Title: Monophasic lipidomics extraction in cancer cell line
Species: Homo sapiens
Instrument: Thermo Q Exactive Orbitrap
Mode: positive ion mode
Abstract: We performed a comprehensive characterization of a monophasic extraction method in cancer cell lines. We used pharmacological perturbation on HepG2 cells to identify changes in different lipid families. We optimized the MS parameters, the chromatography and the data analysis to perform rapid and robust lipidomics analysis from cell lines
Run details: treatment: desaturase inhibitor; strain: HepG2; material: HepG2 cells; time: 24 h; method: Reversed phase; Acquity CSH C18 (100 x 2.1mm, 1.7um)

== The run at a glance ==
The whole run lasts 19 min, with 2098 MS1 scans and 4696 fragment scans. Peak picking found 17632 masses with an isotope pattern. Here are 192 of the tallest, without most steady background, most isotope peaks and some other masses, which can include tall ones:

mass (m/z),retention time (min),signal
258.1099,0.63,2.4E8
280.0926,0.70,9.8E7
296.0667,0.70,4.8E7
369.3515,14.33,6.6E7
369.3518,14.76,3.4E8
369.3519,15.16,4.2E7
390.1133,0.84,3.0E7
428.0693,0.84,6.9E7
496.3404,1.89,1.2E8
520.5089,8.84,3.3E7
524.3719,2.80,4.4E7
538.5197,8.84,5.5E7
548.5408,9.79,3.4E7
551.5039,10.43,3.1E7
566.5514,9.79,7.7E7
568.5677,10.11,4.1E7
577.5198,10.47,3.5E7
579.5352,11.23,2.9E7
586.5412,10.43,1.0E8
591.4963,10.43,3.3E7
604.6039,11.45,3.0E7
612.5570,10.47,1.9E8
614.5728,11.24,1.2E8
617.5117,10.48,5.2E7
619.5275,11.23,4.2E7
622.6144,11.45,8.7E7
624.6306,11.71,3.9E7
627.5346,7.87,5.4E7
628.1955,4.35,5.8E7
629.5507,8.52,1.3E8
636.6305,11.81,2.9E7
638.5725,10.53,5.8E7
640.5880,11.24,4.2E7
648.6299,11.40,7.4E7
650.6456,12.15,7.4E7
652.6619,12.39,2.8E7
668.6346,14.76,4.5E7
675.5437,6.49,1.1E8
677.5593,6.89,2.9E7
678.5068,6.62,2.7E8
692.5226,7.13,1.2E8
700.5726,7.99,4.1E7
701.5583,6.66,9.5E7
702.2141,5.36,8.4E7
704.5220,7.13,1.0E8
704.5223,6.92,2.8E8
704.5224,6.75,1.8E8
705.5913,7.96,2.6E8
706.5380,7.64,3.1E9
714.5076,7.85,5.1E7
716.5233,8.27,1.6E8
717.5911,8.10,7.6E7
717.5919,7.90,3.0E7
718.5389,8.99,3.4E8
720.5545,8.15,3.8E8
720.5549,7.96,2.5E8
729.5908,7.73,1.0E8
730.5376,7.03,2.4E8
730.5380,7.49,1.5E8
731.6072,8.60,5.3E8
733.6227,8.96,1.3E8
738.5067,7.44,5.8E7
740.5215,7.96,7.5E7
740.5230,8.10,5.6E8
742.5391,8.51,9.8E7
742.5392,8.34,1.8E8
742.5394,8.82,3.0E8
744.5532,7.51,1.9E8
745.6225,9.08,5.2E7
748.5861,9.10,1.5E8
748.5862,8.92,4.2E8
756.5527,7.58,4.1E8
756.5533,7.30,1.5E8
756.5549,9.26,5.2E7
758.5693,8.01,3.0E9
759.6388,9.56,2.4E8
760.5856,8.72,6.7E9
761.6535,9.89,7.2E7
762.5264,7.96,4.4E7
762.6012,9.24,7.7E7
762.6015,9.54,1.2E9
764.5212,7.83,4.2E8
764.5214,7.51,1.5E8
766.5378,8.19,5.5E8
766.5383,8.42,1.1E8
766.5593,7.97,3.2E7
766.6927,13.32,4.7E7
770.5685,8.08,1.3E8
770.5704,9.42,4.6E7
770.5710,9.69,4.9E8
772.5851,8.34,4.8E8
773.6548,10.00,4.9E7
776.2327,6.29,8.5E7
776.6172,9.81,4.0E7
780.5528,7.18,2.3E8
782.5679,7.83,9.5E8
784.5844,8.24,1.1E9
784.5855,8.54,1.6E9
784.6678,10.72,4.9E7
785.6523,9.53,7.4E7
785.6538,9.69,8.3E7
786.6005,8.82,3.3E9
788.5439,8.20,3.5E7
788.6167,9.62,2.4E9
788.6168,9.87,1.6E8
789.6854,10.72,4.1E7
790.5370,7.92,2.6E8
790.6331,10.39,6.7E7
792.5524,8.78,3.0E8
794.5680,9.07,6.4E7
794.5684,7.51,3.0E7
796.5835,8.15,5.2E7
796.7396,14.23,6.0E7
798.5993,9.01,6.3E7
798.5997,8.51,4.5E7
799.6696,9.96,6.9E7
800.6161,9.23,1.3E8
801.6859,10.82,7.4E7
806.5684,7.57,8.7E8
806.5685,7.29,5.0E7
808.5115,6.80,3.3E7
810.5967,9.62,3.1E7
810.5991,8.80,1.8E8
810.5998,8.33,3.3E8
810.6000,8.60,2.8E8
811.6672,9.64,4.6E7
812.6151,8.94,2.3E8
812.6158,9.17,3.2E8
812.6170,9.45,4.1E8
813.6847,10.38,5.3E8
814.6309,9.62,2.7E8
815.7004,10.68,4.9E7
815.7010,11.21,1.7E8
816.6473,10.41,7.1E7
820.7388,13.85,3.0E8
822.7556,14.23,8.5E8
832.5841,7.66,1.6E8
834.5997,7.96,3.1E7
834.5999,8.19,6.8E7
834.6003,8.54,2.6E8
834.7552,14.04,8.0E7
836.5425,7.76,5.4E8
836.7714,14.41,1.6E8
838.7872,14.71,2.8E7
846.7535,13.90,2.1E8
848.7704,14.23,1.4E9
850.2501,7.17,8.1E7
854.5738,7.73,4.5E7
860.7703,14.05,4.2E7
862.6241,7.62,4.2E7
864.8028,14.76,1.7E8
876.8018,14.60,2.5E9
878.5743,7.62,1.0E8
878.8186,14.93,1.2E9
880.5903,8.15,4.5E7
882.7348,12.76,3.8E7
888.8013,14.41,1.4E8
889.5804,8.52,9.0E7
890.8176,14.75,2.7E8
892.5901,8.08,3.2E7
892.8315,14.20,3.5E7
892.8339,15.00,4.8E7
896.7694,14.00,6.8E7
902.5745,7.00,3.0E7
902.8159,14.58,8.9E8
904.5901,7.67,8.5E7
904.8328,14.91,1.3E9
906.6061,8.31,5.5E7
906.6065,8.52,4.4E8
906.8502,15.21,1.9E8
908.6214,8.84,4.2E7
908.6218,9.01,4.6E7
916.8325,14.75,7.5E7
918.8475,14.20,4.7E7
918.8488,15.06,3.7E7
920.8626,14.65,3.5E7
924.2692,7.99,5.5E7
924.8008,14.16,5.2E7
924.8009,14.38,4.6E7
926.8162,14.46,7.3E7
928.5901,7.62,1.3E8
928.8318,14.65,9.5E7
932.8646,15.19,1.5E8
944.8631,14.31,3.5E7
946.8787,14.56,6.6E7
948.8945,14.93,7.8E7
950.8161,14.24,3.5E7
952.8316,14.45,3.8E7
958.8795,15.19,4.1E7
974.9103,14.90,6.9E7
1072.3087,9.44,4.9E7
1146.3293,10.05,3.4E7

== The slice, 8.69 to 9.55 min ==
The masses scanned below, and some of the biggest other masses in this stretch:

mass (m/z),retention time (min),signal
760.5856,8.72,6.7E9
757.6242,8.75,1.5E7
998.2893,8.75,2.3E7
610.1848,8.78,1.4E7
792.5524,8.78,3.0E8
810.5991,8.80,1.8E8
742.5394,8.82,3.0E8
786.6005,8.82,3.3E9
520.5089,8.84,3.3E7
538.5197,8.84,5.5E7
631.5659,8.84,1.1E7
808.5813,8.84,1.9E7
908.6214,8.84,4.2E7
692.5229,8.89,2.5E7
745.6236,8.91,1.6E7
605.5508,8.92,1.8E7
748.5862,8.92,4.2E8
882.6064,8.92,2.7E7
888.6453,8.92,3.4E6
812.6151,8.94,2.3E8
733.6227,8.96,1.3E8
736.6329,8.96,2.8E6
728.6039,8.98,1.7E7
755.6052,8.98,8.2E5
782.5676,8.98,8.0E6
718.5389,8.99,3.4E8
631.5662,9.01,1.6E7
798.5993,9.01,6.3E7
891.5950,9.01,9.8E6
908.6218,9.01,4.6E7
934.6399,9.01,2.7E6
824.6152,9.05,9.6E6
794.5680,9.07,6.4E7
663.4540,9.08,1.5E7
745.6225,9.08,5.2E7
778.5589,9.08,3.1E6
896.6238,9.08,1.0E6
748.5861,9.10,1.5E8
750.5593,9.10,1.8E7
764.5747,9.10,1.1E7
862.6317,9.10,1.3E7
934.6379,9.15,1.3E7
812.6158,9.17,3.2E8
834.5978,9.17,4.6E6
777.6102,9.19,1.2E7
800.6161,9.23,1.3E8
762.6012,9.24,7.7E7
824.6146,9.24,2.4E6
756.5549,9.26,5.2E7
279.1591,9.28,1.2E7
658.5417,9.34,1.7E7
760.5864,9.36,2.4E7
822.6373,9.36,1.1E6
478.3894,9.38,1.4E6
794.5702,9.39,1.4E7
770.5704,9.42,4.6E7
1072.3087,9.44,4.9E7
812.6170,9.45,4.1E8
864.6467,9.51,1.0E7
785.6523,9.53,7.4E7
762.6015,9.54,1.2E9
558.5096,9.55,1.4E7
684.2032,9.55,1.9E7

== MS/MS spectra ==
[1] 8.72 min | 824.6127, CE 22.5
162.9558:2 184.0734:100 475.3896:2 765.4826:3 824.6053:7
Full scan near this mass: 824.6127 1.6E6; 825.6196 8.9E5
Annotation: Composition C47H87NO8P+; not identified further. Class: Glycerophospholipids.
Fragment ions:
m/z 184.0734 C5H15NO4P+

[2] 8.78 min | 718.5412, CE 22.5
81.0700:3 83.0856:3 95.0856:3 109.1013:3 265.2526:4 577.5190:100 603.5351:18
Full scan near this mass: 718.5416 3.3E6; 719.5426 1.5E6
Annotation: Fragments are those of a phosphatidylethanolamine. Mass fits PE 34:1, C39H76NO8P, as [M+H]+.
Fragment ions:
m/z 577.5190 C37H69O4+

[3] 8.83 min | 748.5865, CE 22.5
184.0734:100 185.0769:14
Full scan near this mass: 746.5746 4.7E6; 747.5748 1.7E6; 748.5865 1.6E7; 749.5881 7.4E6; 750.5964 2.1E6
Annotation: Ion C41H83NO8P+, likely [M+H]+ of C41H82NO8P; structure open.
Fragment ions:
m/z 184.0734 C5H15NO4P+

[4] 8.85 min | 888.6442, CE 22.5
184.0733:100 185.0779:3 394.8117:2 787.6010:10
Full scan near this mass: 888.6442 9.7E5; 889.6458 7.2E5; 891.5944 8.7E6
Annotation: PC 44:7, C52H90NO8P, [M+H]+; phosphatidylcholine by its class-specific fragments.
Fragment ions:
m/z 184.0733 C5H15NO4P+
m/z 787.6010 C48H84O6P+

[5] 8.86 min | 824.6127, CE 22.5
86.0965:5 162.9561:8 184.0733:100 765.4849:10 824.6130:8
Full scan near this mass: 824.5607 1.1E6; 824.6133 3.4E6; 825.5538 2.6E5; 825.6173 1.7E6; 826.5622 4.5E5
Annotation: Ion C47H87NO8P+, likely [M+H]+ of C47H86NO8P; structure open.
Fragment ions:
m/z 86.0965 C5H12N+
m/z 184.0733 C5H15NO4P+
m/z 824.6130 C47H87NO8P+ (precursor)

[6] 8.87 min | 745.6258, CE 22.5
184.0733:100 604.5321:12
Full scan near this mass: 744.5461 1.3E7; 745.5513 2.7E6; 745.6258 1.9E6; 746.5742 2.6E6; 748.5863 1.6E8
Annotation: Ion C42H86N2O6P+, likely [M+H]+ of C42H85N2O6P; structure open.
Fragment ions:
m/z 184.0733 C5H15NO4P+

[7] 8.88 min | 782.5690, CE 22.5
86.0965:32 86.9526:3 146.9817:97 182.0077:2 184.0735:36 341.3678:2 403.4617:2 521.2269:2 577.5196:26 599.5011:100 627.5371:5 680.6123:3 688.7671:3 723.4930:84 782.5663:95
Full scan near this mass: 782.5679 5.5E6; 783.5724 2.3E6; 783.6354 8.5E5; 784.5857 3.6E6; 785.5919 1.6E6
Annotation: Lipid PC 34:1 (C42H82NO8P, [M+Na]+); chains and positions are not fixed.
Fragment ions:
m/z 86.0965 C5H12N+
m/z 146.9817 C2H5NaO4P+
m/z 627.5371 C41H71O4+
m/z 723.4930 C39H73NaO8P+
m/z 782.5663 C42H82NNaO8P+ (precursor)

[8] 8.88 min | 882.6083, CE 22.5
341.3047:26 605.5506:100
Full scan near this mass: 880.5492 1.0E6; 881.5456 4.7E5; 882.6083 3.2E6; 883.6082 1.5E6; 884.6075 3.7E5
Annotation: PI 36:1, C45H85O13P, [M+NH4]+; phosphatidylinositol by its class-specific fragments.
Fragment ions:
m/z 341.3047 C21H41O3+
m/z 605.5506 C39H73O4+

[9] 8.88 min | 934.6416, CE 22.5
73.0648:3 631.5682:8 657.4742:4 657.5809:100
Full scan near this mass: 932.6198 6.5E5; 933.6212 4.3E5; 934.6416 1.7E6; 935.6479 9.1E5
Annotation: [M+NH4]+ of PI 40:3, C49H89O13P (rule-based lipid annotation).
Fragment ions:
m/z 631.5682 C41H75O4+
m/z 657.5809 C43H77O4+

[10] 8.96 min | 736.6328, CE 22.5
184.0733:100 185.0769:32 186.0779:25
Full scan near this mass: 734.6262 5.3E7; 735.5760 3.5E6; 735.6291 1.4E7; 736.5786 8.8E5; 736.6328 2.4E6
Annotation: Candidate ion formulas, none certain: C40H87N3O6P+ 0.27. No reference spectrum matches.

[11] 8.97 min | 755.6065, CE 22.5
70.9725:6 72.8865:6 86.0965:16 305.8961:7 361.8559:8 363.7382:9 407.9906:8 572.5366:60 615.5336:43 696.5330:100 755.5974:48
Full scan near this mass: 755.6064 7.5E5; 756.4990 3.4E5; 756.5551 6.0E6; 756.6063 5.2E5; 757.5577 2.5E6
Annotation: Likely the lipid SM 36:0;O2 (C41H85N2O6P, [M+Na]+). This ion alone may not settle the call.
Fragment ions:
m/z 86.0965 C5H12N+
m/z 696.5330 C38H76NNaO6P+
m/z 755.5974 C41H85N2NaO6P+ (precursor)

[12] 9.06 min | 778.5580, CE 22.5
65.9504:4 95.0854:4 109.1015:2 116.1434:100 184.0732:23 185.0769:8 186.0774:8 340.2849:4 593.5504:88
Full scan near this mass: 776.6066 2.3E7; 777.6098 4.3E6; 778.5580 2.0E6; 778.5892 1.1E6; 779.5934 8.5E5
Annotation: PS 35:0, C41H80NO10P, [M+H]+; phosphatidylserine by its class-specific fragments.
Fragment ions:
m/z 116.1434 C7H18N+
m/z 593.5504 C38H73O4+

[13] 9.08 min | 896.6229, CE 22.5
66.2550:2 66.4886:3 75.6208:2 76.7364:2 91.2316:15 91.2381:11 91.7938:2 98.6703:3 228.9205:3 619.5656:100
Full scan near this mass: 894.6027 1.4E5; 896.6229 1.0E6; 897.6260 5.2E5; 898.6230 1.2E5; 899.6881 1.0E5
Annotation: Ion C46H91NO13P+, likely [M+NH4]+ of C46H87O13P; structure open.
Fragment ions:
m/z 619.5656 C40H75O4+

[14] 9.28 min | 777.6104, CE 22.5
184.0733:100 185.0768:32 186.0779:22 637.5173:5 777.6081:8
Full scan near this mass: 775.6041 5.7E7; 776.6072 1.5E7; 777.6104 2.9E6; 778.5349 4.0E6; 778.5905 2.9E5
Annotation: Tentatively the lipid PC 34:1 (C42H82NO8P, [M+NH4]+). This ion alone may not settle the call.
Fragment ions:
m/z 184.0733 C5H15NO4P+
m/z 637.5173 C35H74O7P+
m/z 777.6081 C42H86N2O8P+ (precursor)

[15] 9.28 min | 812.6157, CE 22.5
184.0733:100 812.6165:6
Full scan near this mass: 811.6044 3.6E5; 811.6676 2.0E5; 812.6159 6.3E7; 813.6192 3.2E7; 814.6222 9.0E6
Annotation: Ion C46H87NO8P+, likely [M+H]+ of C46H86NO8P; structure open.
Fragment ions:
m/z 184.0733 C5H15NO4P+
m/z 812.6165 C46H87NO8P+ (precursor)

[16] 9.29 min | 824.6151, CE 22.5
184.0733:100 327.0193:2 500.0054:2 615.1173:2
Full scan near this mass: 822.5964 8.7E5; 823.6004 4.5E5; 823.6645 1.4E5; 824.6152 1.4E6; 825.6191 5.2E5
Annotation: Tentative composition C47H87NO8P+.
Fragment ions:
m/z 184.0733 C5H15NO4P+

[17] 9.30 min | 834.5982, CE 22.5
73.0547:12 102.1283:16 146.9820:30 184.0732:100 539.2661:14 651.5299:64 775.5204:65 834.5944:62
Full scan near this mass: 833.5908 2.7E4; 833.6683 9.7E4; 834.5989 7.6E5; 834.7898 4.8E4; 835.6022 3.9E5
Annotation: Appears at about the same time as scan 15, and together they fit one molecule, C46H86NO8P, as [M+H]+ there and [M+Na]+ here. So this ion is probably C46H86NNaO8P+.
Fragment ions:
m/z 102.1283 C6H16N+
m/z 146.9820 C2H5NaO4P+
m/z 775.5204 C43H77NaO8P+
m/z 834.5944 C46H86NNaO8P+ (precursor)

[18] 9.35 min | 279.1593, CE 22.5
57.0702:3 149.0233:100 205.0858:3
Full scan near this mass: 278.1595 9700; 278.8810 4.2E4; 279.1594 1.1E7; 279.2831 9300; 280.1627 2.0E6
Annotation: Ion C16H23O4+, likely [M+H]+ of C16H22O4; structure open.
Structure candidates for C16H22O4 [M+H]+, most likely first:
Dibutyl phthalate, CCCCOC(=O)c1ccccc1C(=O)OCCCC 44%
Diisobutyl phthalate, CC(C)COC(=O)c1ccccc1C(=O)OCC(C)C 8%
Butyl isobutyl phthalate, CCCCOC(=O)c1ccccc1C(=O)OCC(C)C 7%
Octyl hydrogen phthalate, CCCCCCCCOC(=O)c1ccccc1C(=O)O 5%
other 36%
Fragment ions:
m/z 149.0233 C8H5O3+

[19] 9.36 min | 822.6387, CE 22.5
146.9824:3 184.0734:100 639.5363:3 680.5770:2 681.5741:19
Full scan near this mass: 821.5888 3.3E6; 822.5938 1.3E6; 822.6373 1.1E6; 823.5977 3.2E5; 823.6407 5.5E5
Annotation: Lipid PC O-40:5 (C48H88NO7P, [M+H]+); chains and positions are not fixed.
Fragment ions:
m/z 184.0734 C5H15NO4P+

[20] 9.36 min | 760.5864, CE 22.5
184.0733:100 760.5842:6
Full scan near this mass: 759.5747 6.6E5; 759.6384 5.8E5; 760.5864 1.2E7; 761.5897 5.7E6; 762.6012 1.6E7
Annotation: Ion C42H83NO8P+, likely [M+H]+ of C42H82NO8P; structure open. Class: Glycerophospholipids.
Fragment ions:
m/z 184.0733 C5H15NO4P+
m/z 760.5842 C42H83NO8P+ (precursor)

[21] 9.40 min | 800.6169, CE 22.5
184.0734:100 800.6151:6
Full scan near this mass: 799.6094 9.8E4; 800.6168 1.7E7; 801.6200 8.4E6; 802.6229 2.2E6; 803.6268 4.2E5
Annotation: Tentative composition C45H87NO8P+.
Fragment ions:
m/z 184.0734 C5H15NO4P+
m/z 800.6151 C45H87NO8P+ (precursor)

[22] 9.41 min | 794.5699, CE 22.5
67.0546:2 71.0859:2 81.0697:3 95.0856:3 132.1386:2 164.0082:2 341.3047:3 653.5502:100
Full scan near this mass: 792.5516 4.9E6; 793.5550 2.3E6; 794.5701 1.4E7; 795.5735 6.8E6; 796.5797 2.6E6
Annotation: phosphatidylethanolamine; PE 40:5; C45H80NO8P; [M+H]+. Sum composition; the individual chains are not resolved.
Fragment ions:
m/z 653.5502 C43H73O4+

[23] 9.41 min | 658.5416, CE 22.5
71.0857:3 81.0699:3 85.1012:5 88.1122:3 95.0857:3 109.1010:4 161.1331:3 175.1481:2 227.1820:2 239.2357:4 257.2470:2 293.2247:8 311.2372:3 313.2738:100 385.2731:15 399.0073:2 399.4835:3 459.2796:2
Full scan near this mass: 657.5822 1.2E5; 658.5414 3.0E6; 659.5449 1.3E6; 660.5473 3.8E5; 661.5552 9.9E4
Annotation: Ion C41H72NO5+, likely [M+NH4]+ of C41H68O5; structure open.
Fragment ions:
m/z 85.1012 C6H13+
m/z 109.1010 C8H13+
m/z 293.2247 C22H29+
m/z 313.2738 C19H37O3+
m/z 385.2731 C25H37O3+

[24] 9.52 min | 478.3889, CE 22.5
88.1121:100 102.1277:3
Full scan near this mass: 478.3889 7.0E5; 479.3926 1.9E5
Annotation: Tentative composition C29H52NO4+.
Fragment ions:
m/z 88.1121 C5H14N+

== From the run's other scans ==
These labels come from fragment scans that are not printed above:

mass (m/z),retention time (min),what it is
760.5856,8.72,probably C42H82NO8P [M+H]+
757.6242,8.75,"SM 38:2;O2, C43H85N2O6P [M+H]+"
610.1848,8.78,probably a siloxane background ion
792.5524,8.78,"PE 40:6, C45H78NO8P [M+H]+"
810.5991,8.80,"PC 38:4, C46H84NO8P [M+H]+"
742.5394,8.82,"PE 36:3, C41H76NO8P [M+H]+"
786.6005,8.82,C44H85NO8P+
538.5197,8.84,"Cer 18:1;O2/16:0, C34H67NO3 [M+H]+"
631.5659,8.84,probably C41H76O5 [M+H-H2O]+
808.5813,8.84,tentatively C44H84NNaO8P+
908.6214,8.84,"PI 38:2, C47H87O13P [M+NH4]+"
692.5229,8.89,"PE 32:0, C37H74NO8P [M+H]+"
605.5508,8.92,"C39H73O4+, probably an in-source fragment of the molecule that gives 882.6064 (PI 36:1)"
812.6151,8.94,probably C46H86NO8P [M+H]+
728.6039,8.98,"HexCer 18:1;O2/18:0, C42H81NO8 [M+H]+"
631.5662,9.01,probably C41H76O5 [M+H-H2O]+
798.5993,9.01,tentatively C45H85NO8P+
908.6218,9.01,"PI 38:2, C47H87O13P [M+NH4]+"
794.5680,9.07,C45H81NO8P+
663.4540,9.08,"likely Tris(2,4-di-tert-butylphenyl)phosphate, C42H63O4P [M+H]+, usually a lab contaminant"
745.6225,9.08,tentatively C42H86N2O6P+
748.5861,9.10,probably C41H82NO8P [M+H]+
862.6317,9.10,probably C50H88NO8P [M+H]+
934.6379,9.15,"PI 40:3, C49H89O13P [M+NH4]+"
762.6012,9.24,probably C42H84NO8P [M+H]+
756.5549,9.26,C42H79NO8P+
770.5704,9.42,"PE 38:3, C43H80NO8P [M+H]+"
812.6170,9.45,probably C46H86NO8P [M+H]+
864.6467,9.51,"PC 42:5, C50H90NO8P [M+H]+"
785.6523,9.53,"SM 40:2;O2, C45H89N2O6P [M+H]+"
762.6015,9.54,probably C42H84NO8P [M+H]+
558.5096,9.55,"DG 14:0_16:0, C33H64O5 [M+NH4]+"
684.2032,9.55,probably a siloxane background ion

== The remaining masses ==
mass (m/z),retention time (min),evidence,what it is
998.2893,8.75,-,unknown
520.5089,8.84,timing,probably [M+H-H2O]+ of the molecule that gives 538.5197 (Cer 18:1;O2/16:0)
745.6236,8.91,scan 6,probably C42H85N2O6P [M+H]+
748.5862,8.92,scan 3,probably C41H82NO8P [M+H]+
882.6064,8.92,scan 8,"PI 36:1, C45H85O13P [M+NH4]+"
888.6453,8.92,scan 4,"PC 44:7, C52H90NO8P [M+H]+"
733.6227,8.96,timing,probably [M+H]+ of the molecule that gives 755.6052 (likely SM 36:0;O2)
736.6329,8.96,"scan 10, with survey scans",probably an isotope peak of 733.6227
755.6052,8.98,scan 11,"likely SM 36:0;O2, C41H85N2O6P [M+Na]+"
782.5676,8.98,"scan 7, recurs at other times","PC 34:1, C42H82NO8P [M+Na]+ (perhaps background, or a peak's tail)"
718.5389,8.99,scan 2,"PE 34:1, C39H76NO8P [M+H]+"
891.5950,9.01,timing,probably [M+H]+ of the molecule that gives 908.6218 (PI 38:2)
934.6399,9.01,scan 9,"PI 40:3, C49H89O13P [M+NH4]+"
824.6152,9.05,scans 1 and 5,probably C47H86NO8P [M+H]+
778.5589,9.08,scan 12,"PS 35:0, C41H80NO10P [M+H]+"
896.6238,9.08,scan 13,probably C46H87O13P [M+NH4]+
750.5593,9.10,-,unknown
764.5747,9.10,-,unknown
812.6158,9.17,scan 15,probably C46H86NO8P [M+H]+
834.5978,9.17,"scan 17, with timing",probably [M+Na]+ of the molecule that gives 812.6158 (C46H86NO8P)
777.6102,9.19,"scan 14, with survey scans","probably an isotope peak of 774.6012, and not the ion that its scan alone suggests"
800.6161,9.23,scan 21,tentatively C45H87NO8P+
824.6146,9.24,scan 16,tentatively C47H87NO8P+
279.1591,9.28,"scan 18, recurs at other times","probably C16H22O4 [M+H]+ (perhaps background, or a peak's tail)"
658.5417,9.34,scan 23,probably C41H68O5 [M+NH4]+
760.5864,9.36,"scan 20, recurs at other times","probably C42H82NO8P [M+H]+ (perhaps background, or a peak's tail)"
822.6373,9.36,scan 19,"PC O-40:5, C48H88NO7P [M+H]+"
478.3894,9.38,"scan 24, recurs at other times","tentatively C29H52NO4+ (perhaps background, or a peak's tail)"
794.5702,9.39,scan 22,"PE 40:5, C45H80NO8P [M+H]+"
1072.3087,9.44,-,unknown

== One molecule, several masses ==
- At 8.84 min, 2 masses probably come from one molecule, Cer 18:1;O2/16:0 (C34H67NO3): 538.5197 [M+H]+ and 520.5089 [M+H-H2O]+.
- At 8.92 min, 2 masses probably come from one molecule, PI 36:1 (C45H85O13P): 882.6064 [M+NH4]+ and 605.5508 fragment.
- At 8.98 min, 2 masses probably come from one molecule, likely SM 36:0;O2 (C41H85N2O6P): 755.6052 [M+Na]+ and 733.6227 [M+H]+.
- At 9.01 min, 2 masses probably come from one molecule, PI 38:2 (C47H87O13P): 908.6218 [M+NH4]+ and 891.5950 [M+H]+.
- At 9.17 min, 2 masses probably come from one molecule, C46H86NO8P: 812.6158 [M+H]+ and 834.5978 [M+Na]+.